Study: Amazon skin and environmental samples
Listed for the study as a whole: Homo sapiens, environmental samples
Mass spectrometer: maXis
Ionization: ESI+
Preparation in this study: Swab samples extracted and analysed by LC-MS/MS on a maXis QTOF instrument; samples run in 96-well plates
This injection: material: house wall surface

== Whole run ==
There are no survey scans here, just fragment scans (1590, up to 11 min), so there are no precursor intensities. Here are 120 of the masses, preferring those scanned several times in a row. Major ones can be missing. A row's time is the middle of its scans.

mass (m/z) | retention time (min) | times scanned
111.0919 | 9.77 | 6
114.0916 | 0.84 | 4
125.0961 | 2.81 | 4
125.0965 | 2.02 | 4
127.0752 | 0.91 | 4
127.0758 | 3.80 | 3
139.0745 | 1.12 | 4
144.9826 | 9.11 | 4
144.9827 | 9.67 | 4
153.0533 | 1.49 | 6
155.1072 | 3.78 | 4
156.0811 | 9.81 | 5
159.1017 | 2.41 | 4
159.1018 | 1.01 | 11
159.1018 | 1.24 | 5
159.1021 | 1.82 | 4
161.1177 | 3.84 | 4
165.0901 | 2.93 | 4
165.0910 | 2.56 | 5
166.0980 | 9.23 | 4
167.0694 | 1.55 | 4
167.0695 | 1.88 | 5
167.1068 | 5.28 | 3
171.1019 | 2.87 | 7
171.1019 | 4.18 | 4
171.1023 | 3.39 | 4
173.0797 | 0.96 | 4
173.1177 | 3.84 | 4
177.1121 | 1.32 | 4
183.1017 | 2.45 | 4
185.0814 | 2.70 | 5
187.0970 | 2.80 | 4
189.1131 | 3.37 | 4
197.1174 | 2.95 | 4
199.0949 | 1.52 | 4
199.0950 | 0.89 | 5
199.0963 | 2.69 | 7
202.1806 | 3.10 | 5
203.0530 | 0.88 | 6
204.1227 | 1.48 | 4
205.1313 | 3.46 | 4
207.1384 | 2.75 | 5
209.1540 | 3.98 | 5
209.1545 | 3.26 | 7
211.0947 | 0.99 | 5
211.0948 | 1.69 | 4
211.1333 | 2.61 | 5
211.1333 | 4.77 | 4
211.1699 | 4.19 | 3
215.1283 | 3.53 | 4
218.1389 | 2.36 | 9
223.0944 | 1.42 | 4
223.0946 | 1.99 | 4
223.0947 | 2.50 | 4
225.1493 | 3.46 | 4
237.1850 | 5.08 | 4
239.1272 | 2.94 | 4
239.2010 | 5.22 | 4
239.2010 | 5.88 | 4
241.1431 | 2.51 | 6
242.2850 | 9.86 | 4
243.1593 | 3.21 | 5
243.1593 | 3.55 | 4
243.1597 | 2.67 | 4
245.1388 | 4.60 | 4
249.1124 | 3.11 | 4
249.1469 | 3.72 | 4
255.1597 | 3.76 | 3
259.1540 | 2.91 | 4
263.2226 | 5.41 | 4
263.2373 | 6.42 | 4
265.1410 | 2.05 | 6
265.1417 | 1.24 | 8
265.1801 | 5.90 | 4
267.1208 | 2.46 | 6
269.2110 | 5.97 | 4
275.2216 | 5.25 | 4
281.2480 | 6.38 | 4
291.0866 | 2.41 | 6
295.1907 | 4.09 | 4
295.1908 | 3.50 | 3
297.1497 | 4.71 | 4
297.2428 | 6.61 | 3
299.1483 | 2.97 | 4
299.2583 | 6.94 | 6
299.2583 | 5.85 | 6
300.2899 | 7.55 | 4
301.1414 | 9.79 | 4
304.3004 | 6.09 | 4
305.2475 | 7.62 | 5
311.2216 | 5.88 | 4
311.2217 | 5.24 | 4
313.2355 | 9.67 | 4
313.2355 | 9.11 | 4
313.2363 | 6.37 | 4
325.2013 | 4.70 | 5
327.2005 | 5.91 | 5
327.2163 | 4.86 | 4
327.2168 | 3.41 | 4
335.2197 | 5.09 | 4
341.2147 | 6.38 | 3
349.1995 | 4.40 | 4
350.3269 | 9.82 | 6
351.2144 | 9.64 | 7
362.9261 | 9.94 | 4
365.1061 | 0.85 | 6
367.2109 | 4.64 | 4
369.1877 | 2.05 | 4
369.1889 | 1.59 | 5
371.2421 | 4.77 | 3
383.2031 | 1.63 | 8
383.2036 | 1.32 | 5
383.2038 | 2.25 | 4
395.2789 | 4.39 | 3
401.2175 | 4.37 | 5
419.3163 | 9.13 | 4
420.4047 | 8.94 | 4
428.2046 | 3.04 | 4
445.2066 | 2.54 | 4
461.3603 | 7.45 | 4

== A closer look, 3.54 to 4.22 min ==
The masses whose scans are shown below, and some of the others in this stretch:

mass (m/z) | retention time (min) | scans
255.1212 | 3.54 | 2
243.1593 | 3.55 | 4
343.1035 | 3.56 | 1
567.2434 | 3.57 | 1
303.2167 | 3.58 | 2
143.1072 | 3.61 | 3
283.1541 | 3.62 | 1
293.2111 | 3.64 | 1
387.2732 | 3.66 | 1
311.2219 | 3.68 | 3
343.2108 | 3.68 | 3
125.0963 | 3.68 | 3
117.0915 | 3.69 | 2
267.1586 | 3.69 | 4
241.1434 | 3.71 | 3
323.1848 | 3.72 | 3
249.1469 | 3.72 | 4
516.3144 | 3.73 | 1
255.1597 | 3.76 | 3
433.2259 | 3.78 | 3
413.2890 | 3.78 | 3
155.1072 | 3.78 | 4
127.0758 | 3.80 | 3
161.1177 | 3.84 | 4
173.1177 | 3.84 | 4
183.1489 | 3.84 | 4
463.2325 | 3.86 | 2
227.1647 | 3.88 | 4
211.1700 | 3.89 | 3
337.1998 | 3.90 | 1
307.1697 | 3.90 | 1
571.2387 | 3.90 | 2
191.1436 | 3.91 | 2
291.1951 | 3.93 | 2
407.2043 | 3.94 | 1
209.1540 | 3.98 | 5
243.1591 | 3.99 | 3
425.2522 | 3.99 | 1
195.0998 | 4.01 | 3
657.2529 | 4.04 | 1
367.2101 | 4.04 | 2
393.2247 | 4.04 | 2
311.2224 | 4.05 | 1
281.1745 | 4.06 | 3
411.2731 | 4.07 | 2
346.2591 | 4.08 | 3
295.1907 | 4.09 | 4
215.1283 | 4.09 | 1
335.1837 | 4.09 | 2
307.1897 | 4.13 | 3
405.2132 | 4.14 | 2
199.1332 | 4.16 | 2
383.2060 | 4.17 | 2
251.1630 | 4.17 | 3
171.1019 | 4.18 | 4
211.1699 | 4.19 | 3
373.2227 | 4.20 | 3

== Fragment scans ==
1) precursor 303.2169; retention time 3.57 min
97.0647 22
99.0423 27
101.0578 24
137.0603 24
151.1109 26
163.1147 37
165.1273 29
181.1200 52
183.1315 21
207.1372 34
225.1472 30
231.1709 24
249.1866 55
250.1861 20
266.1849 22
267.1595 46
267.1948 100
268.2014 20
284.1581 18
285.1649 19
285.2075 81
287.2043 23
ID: Composition C16H31O5+; not identified further. Some main peaks are unassigned, so the spectrum may be mixed.

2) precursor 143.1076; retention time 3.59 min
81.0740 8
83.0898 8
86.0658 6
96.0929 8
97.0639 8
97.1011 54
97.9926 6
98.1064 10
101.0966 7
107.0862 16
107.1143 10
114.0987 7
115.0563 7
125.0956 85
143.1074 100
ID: Likely formula C8H14O2 ([M+H]+, ion C8H15O2+). Likely class: Lactones.
Assigned peaks:
  143.1074: C8H15O2+ precursor
  125.0956: C8H13O+ (loss of H2O)
  107.0862: C8H11+ (loss of 2 H2O)
  101.0966: C6H13O+ (loss of C2H2O)
  97.1011: C7H13+ (loss of CH2O2)
  97.0639: C6H9O+ (loss of C2H6O)
Structure candidates for C8H14O2 [M+H]+, most likely first:
  CCCC1CCCC(=O)O1 (20%)
  gamma-Octanolactone, CCCCC1CCC(=O)O1 (12%)
  something else (68%)

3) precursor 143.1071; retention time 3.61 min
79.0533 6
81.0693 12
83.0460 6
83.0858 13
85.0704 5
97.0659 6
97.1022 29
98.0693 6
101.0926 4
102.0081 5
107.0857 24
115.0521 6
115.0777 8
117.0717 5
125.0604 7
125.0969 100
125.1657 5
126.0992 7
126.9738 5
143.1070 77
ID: Likely formula C8H14O2 ([M+H]+, ion C8H15O2+). Likely class: Lactones.
Assigned peaks:
  143.1070: C8H15O2+ precursor
  125.0969: C8H13O+ (loss of H2O)
  107.0857: C8H11+ (loss of 2 H2O)
  97.1022: C7H13+ (loss of CH2O2)
  97.0659: C6H9O+ (loss of C2H6O)
  83.0858: C6H11+ (loss of C2H4O2)
  81.0693: C6H9+ (loss of C2H6O2)
  79.0533: C6H7+
Structure candidates for C8H14O2 [M+H]+, most likely first:
  CCCC1CCCC(=O)O1 (20%)
  gamma-Octanolactone, CCCCC1CCC(=O)O1 (12%)
  something else (68%)

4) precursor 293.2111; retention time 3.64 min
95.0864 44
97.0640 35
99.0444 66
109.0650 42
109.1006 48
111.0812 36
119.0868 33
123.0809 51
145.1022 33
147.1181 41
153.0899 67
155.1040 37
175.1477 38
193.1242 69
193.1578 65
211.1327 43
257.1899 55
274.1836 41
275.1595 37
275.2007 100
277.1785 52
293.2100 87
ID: Composition C18H29O3+; not identified further.
Assigned peaks:
  293.2100: C18H29O3+ precursor
  277.1785: C17H25O3+ (loss of CH4)
  275.2007: C18H27O2+ (loss of H2O)
  257.1899: C18H25O+ (loss of 2 H2O)
  211.1327: C12H19O3+ (loss of C6H10)
  193.1578: C13H21O+
  175.1477: C13H19+
  145.1022: C11H13+
  123.0809: C8H11O+
  111.0812: C7H11O+
  109.1006: C8H13+
  109.0650: C7H9O+
  99.0444: C5H7O2+
  97.0640: C6H9O+
  95.0864: C7H11+

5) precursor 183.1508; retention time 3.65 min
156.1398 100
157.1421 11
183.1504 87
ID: Tentative composition C10H19N2O+. A better scan would help confirm this.

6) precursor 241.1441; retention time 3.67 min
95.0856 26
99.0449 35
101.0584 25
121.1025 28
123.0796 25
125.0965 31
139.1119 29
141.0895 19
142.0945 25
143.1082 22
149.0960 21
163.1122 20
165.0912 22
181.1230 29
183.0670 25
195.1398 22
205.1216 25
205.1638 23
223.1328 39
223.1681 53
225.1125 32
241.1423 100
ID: Likely formula C13H20O4 ([M+H]+, ion C13H21O4+).

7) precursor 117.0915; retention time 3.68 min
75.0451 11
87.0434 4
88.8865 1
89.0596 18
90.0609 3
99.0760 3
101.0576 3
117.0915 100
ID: Likely formula C6H12O2 ([M+H]+, ion C6H13O2+). A better scan would help confirm this.
Assigned peaks:
  117.0915: C6H13O2+ precursor
  89.0596: C4H9O2+ (loss of C2H4)
  87.0434: C4H7O2+ (loss of C2H6)
Structure candidates for C6H12O2 [M+H]+, most likely first:
  hexanoate, CCCCCC(=O)O (25%)
  2-Methylvaleric Acid, CCCC(C)C(=O)O (9%)
  CCC(C)CC(=O)O (6%)
  2-ethylbutyric acid, CCC(CC)C(=O)O (5%)
  4-Methylvaleric acid, CC(C)CCC(=O)O (5%)
  something else (50%)

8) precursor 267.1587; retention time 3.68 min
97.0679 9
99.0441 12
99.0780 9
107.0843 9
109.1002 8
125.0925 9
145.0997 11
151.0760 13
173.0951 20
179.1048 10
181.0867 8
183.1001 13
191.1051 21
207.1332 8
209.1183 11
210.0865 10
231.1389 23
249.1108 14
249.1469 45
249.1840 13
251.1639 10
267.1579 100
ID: Composition C15H23O4+; not identified further. A better scan would help confirm this.

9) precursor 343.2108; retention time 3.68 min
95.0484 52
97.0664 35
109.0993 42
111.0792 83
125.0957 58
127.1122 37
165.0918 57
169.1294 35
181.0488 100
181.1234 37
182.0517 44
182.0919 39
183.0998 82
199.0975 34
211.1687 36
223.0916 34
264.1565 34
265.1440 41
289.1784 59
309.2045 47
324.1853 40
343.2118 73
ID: Tentative composition C18H31O6+. A better scan would help confirm this.

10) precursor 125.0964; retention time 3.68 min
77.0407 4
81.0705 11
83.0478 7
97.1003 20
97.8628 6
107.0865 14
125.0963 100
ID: Composition C8H13O+; not identified further.
Assigned peaks:
  125.0963: C8H13O+ precursor
  107.0865: C8H11+ (loss of H2O)
  97.1003: C7H13+ (loss of CO)
  81.0705: C6H9+ (loss of C2H4O)

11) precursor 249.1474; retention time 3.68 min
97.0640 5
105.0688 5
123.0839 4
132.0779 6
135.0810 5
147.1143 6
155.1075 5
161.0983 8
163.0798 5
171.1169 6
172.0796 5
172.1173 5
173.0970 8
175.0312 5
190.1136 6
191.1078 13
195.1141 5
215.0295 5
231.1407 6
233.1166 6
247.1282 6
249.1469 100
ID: Tentative composition C13H22NaO3+. A better scan would help confirm this.

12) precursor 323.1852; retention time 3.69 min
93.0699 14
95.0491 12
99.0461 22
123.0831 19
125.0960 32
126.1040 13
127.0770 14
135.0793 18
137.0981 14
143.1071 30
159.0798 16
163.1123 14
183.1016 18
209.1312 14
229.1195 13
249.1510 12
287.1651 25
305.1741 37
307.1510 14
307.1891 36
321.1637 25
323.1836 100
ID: Tentative composition C18H27O5+.

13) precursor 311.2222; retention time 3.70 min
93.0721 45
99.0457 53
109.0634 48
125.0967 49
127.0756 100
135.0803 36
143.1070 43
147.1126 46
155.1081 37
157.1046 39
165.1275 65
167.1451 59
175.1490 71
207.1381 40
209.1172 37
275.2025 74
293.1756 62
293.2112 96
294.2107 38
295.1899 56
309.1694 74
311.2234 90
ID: Composition C18H31O4+; not identified further.

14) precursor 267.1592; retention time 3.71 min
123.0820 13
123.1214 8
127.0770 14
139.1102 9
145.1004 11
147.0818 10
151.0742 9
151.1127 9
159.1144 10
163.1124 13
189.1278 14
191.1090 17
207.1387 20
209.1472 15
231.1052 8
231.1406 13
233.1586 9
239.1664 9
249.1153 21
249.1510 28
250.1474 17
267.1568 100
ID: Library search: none. Formula: undetermined. Precursor loses C2H4O2 to 207.1387. Small ions: 163.1124 C11H15O+, 151.1127 C10H15O+.

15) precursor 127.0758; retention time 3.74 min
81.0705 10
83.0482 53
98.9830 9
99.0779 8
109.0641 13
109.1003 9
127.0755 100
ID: Composition C7H11O2+; not identified further.
Assigned peaks:
  127.0755: C7H11O2+ precursor
  109.0641: C7H9O+ (loss of H2O)
  83.0482: C5H7O+ (loss of C2H4O)
  81.0705: C6H9+ (loss of CH2O2)

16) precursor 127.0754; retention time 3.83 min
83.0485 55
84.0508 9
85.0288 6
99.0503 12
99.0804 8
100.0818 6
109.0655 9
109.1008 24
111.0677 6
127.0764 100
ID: Composition C7H11O2+; not identified further.
Assigned peaks:
  127.0764: C7H11O2+ precursor
  109.0655: C7H9O+ (loss of H2O)
  99.0804: C6H11O+ (loss of CO)
  85.0288: C4H5O2+ (loss of C3H6)
  83.0485: C5H7O+ (loss of C2H4O)

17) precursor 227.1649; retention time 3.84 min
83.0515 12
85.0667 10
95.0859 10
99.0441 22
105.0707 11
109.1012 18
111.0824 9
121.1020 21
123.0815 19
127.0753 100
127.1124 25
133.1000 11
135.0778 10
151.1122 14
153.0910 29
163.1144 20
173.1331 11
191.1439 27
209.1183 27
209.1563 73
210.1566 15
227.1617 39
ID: Likely formula C13H22O3 ([M+H]+, ion C13H23O3+).
Assigned peaks:
  227.1617: C13H23O3+ precursor
  191.1439: C13H19O+ (loss of 2 H2O)
  173.1331: C13H17+ (loss of 3 H2O)
  153.0910: C9H13O2+ (loss of C4H10O)
  151.1122: C10H15O+ (loss of C3H8O2)
  127.1124: C8H15O+
  127.0753: C7H11O2+
  123.0815: C8H11O+
  121.1020: C9H13+
  109.1012: C8H13+
  105.0707: C8H9+
  99.0441: C5H7O2+
  95.0859: C7H11+

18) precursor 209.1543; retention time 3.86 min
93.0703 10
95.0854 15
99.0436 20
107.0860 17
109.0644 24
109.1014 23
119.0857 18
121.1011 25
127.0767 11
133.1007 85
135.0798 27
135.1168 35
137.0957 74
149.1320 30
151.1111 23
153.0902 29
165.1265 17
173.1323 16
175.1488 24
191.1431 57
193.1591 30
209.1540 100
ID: Composition C13H21O2+; not identified further.
Assigned peaks:
  209.1540: C13H21O2+ precursor
  191.1431: C13H19O+ (loss of H2O)
  173.1323: C13H17+ (loss of 2 H2O)
  165.1265: C11H17O+ (loss of C2H4O)
  153.0902: C9H13O2+ (loss of C4H8)
  151.1111: C10H15O+ (loss of C3H6O)
  149.1320: C11H17+ (loss of C2H4O2)
  137.0957: C9H13O+ (loss of C4H8O)
  135.1168: C10H15+ (loss of C3H6O2)
  135.0798: C9H11O+ (loss of C4H10O)
  133.1007: C10H13+ (loss of C3H8O2)
  121.1011: C9H13+ (loss of C4H8O2)
  119.0857: C9H11+ (loss of C4H10O2)
  109.1014: C8H13+
  109.0644: C7H9O+
  107.0860: C8H11+
  99.0436: C5H7O2+
  95.0854: C7H11+
  93.0703: C7H9+

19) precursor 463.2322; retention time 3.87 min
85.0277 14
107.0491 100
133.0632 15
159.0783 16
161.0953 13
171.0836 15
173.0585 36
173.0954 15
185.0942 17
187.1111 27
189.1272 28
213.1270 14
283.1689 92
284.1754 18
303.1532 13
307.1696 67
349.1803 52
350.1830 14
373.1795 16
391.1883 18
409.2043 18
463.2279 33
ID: Likely formula C25H34O8 ([M+H]+, ion C25H35O8+).
Assigned peaks:
  463.2279: C25H35O8+ precursor
  391.1883: C25H27O4+
  373.1795: C25H25O3+
  349.1803: C23H25O3+
  284.1754: C19H24O2+•
  283.1689: C19H23O2+
  213.1270: C15H17O+
  189.1272: C13H17O+
  187.1111: C13H15O+
  173.0954: C12H13O+
  161.0953: C11H13O+
  107.0491: C7H7O+
  85.0277: C4H5O2+
Structure candidates for C25H34O8 [M+H]+, most likely first:
  OCC1OC(OC(CCCCc2ccc(O)cc2)CCc2ccc(O)cc2)C(O)C(O)C1O (10%)
  something else (90%)

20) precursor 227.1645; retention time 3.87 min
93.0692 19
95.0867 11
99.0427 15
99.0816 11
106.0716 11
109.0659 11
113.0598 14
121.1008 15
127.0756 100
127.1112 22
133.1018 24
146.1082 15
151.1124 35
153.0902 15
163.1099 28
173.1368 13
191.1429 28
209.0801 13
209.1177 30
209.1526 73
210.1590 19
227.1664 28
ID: Composition C13H23O3+; not identified further.
Assigned peaks:
  227.1664: C13H23O3+ precursor
  209.1526: C13H21O2+ (loss of H2O)
  191.1429: C13H19O+ (loss of 2 H2O)
  153.0902: C9H13O2+ (loss of C4H10O)
  151.1124: C10H15O+ (loss of C3H8O2)
  146.1082: C11H14+•
  133.1018: C10H13+
  127.1112: C8H15O+
  127.0756: C7H11O2+
  121.1008: C9H13+
  113.0598: C6H9O2+
  109.0659: C7H9O+
  93.0692: C7H9+

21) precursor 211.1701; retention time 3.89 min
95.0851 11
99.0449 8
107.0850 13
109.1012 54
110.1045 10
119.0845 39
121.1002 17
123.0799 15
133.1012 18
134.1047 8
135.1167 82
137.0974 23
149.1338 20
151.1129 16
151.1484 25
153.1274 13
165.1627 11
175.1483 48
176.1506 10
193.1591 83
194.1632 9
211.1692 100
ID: Composition C13H23O2+; not identified further.
Assigned peaks:
  211.1692: C13H23O2+ precursor
  193.1591: C13H21O+ (loss of H2O)
  175.1483: C13H19+ (loss of 2 H2O)
  153.1274: C10H17O+ (loss of C3H6O)
  151.1484: C11H19+ (loss of C2H4O2)
  135.1167: C10H15+ (loss of C3H8O2)
  133.1012: C10H13+
  123.0799: C8H11O+ (loss of C5H12O)
  121.1002: C9H13+ (loss of C4H10O2)
  109.1012: C8H13+
  107.0850: C8H11+
  99.0449: C5H7O2+
  95.0851: C7H11+

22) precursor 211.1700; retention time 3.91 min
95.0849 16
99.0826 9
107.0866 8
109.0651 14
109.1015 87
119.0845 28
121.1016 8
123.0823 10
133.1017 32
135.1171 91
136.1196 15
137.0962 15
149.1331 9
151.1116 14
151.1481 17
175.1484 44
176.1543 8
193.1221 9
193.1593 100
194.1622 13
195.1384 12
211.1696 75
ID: Composition C13H23O2+; not identified further.
Assigned peaks:
  211.1696: C13H23O2+ precursor
  195.1384: C12H19O2+ (loss of CH4)
  193.1593: C13H21O+ (loss of H2O)
  175.1484: C13H19+ (loss of 2 H2O)
  151.1481: C11H19+ (loss of C2H4O2)
  151.1116: C10H15O+ (loss of C3H8O)
  149.1331: C11H17+ (loss of C2H6O2)
  137.0962: C9H13O+ (loss of C4H10O)
  135.1171: C10H15+ (loss of C3H8O2)
  133.1017: C10H13+
  121.1016: C9H13+ (loss of C4H10O2)
  109.1015: C8H13+
  109.0651: C7H9O+
  107.0866: C8H11+
  95.0849: C7H11+

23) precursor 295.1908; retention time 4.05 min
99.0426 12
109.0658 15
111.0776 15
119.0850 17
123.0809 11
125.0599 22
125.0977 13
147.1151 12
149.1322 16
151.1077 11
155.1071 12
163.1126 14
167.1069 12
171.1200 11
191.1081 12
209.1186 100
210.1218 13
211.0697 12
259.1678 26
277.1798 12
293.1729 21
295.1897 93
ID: Composition C17H27O4+; not identified further.
Assigned peaks:
  295.1897: C17H27O4+ precursor
  277.1798: C17H25O3+ (loss of H2O)
  259.1678: C17H23O2+ (loss of 2 H2O)
  209.1186: C12H17O3+ (loss of C5H10O)
  167.1069: C10H15O2+
  163.1126: C11H15O+
  155.1071: C9H15O2+
  149.1322: C11H17+
  125.0599: C7H9O2+
  123.0809: C8H11O+
  119.0850: C9H11+
  109.0658: C7H9O+

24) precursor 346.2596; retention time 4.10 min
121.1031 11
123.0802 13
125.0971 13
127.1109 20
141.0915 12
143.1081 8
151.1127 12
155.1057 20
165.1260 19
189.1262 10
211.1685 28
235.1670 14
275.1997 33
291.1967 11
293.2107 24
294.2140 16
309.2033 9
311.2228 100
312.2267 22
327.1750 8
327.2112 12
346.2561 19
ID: Likely formula C18H32O5 ([M+NH4]+, ion C18H36NO5+).
Assigned peaks:
  346.2561: C18H36NO5+ precursor
  311.2228: C18H31O4+ (loss of H2O + NH3)
  293.2107: C18H29O3+ (loss of 2 H2O + NH3)
  275.1997: C18H27O2+
  211.1685: C13H23O2+
  189.1262: C13H17O+
  155.1057: C9H15O2+
  151.1127: C10H15O+
  141.0915: C8H13O2+
  127.1109: C8H15O+
  125.0971: C8H13O+
  123.0802: C8H11O+

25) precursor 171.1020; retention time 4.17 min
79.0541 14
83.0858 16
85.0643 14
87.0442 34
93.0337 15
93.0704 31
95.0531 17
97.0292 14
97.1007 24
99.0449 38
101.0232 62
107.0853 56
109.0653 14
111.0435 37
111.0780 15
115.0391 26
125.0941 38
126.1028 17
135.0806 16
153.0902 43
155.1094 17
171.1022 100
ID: Composition C9H15O3+; not identified further. Possibly formed in the source.
Assigned peaks:
  171.1022: C9H15O3+ precursor
  153.0902: C9H13O2+ (loss of H2O)
  135.0806: C9H11O+ (loss of 2 H2O)
  115.0391: C5H7O3+ (loss of C4H8)
  111.0435: C6H7O2+ (loss of C3H8O)
  109.0653: C7H9O+ (loss of C2H6O2)
  107.0853: C8H11+ (loss of CH2O2 + H2O)
  101.0232: C4H5O3+ (loss of C5H10)
  99.0449: C5H7O2+ (loss of C4H8O)
  97.1007: C7H13+ (loss of C2H2O3)
  97.0292: C5H5O2+ (loss of C4H10O)
  93.0704: C7H9+ (loss of C2H6O3)
  93.0337: C6H5O+
  87.0442: C4H7O2+ (loss of C5H8O)
  85.0643: C5H9O+ (loss of C4H6O2)
  83.0858: C6H11+ (loss of C3H4O3)
  79.0541: C6H7+ (loss of C3H8O3)

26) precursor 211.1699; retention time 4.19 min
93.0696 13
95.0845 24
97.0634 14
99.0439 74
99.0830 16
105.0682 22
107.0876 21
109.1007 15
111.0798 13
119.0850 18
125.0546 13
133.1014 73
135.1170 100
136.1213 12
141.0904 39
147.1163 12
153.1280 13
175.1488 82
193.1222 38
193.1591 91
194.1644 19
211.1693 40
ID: Composition C13H23O2+; not identified further.
Assigned peaks:
  211.1693: C13H23O2+ precursor
  193.1591: C13H21O+ (loss of H2O)
  175.1488: C13H19+ (loss of 2 H2O)
  153.1280: C10H17O+ (loss of C3H6O)
  147.1163: C11H15+
  141.0904: C8H13O2+ (loss of C5H10)
  135.1170: C10H15+ (loss of C3H8O2)
  133.1014: C10H13+
  111.0798: C7H11O+
  109.1007: C8H13+
  99.0439: C5H7O2+
  95.0845: C7H11+
  93.0696: C7H9+

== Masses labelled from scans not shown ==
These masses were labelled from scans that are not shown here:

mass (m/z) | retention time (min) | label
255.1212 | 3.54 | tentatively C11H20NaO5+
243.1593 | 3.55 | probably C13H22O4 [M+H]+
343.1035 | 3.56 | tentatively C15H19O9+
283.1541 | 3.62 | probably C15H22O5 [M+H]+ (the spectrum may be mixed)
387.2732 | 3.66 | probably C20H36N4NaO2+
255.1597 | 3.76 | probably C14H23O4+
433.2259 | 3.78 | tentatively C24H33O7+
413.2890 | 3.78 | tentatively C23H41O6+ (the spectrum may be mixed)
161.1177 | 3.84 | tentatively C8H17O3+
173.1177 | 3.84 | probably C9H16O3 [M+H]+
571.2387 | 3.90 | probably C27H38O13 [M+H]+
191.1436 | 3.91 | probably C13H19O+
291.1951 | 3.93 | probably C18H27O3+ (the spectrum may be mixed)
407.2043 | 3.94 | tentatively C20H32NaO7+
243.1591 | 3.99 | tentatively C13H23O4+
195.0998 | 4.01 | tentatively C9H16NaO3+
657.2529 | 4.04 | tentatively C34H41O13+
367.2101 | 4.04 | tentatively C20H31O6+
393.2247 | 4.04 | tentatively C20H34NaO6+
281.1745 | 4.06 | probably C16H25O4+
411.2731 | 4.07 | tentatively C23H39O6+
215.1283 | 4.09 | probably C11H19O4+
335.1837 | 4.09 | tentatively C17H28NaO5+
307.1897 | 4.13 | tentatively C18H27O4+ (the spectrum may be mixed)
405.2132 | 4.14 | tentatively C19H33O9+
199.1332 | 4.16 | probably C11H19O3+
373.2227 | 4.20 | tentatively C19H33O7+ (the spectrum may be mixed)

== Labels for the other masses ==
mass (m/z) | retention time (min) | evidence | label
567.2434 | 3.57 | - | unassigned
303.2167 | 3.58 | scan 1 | probably C16H31O5+ (the spectrum may be mixed)
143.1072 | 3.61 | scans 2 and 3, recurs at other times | probably C8H14O2 [M+H]+ (perhaps background, or a peak's tail)
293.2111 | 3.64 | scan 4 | C18H29O3+
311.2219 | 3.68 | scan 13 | probably C18H31O4+
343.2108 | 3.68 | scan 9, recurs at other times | tentatively C18H31O6+ (perhaps background, or a peak's tail)
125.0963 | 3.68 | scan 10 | C8H13O+
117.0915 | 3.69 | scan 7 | probably C6H12O2 [M+H]+
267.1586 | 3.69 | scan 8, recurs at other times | probably C15H23O4+ (perhaps background, or a peak's tail)
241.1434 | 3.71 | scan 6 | probably C13H20O4 [M+H]+
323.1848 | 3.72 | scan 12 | tentatively C18H27O5+
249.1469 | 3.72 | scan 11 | tentatively C13H22NaO3+
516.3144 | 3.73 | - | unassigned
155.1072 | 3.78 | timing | probably [M+H-H2O]+ of the molecule that gives 173.1177 (C9H16O3)
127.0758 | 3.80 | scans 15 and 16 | C7H11O2+
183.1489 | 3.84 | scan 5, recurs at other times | tentatively C10H19N2O+ (perhaps background, or a peak's tail)
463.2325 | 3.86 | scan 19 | probably C25H34O8 [M+H]+
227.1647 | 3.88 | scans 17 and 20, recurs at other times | probably C13H22O3 [M+H]+ (perhaps background, or a peak's tail)
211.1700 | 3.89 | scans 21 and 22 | C13H23O2+
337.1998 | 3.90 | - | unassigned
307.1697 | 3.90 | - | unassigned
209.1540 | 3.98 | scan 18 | C13H21O2+
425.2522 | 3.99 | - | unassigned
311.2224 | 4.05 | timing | probably [M+H-H2O]+ of the molecule that gives 346.2591 (C18H32O5)
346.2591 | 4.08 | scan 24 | probably C18H32O5 [M+NH4]+
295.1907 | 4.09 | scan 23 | C17H27O4+
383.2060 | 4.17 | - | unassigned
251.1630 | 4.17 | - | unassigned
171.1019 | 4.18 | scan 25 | C9H15O3+
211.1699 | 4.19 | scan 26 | C13H23O2+

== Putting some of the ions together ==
- At 3.84 min, 2 masses probably come from one molecule, C9H16O3: 173.1177 [M+H]+ and 155.1072 [M+H-H2O]+.
- At 4.08 min, 2 masses probably come from one molecule, C18H32O5: 346.2591 [M+NH4]+ and 311.2224 [M+H-H2O]+.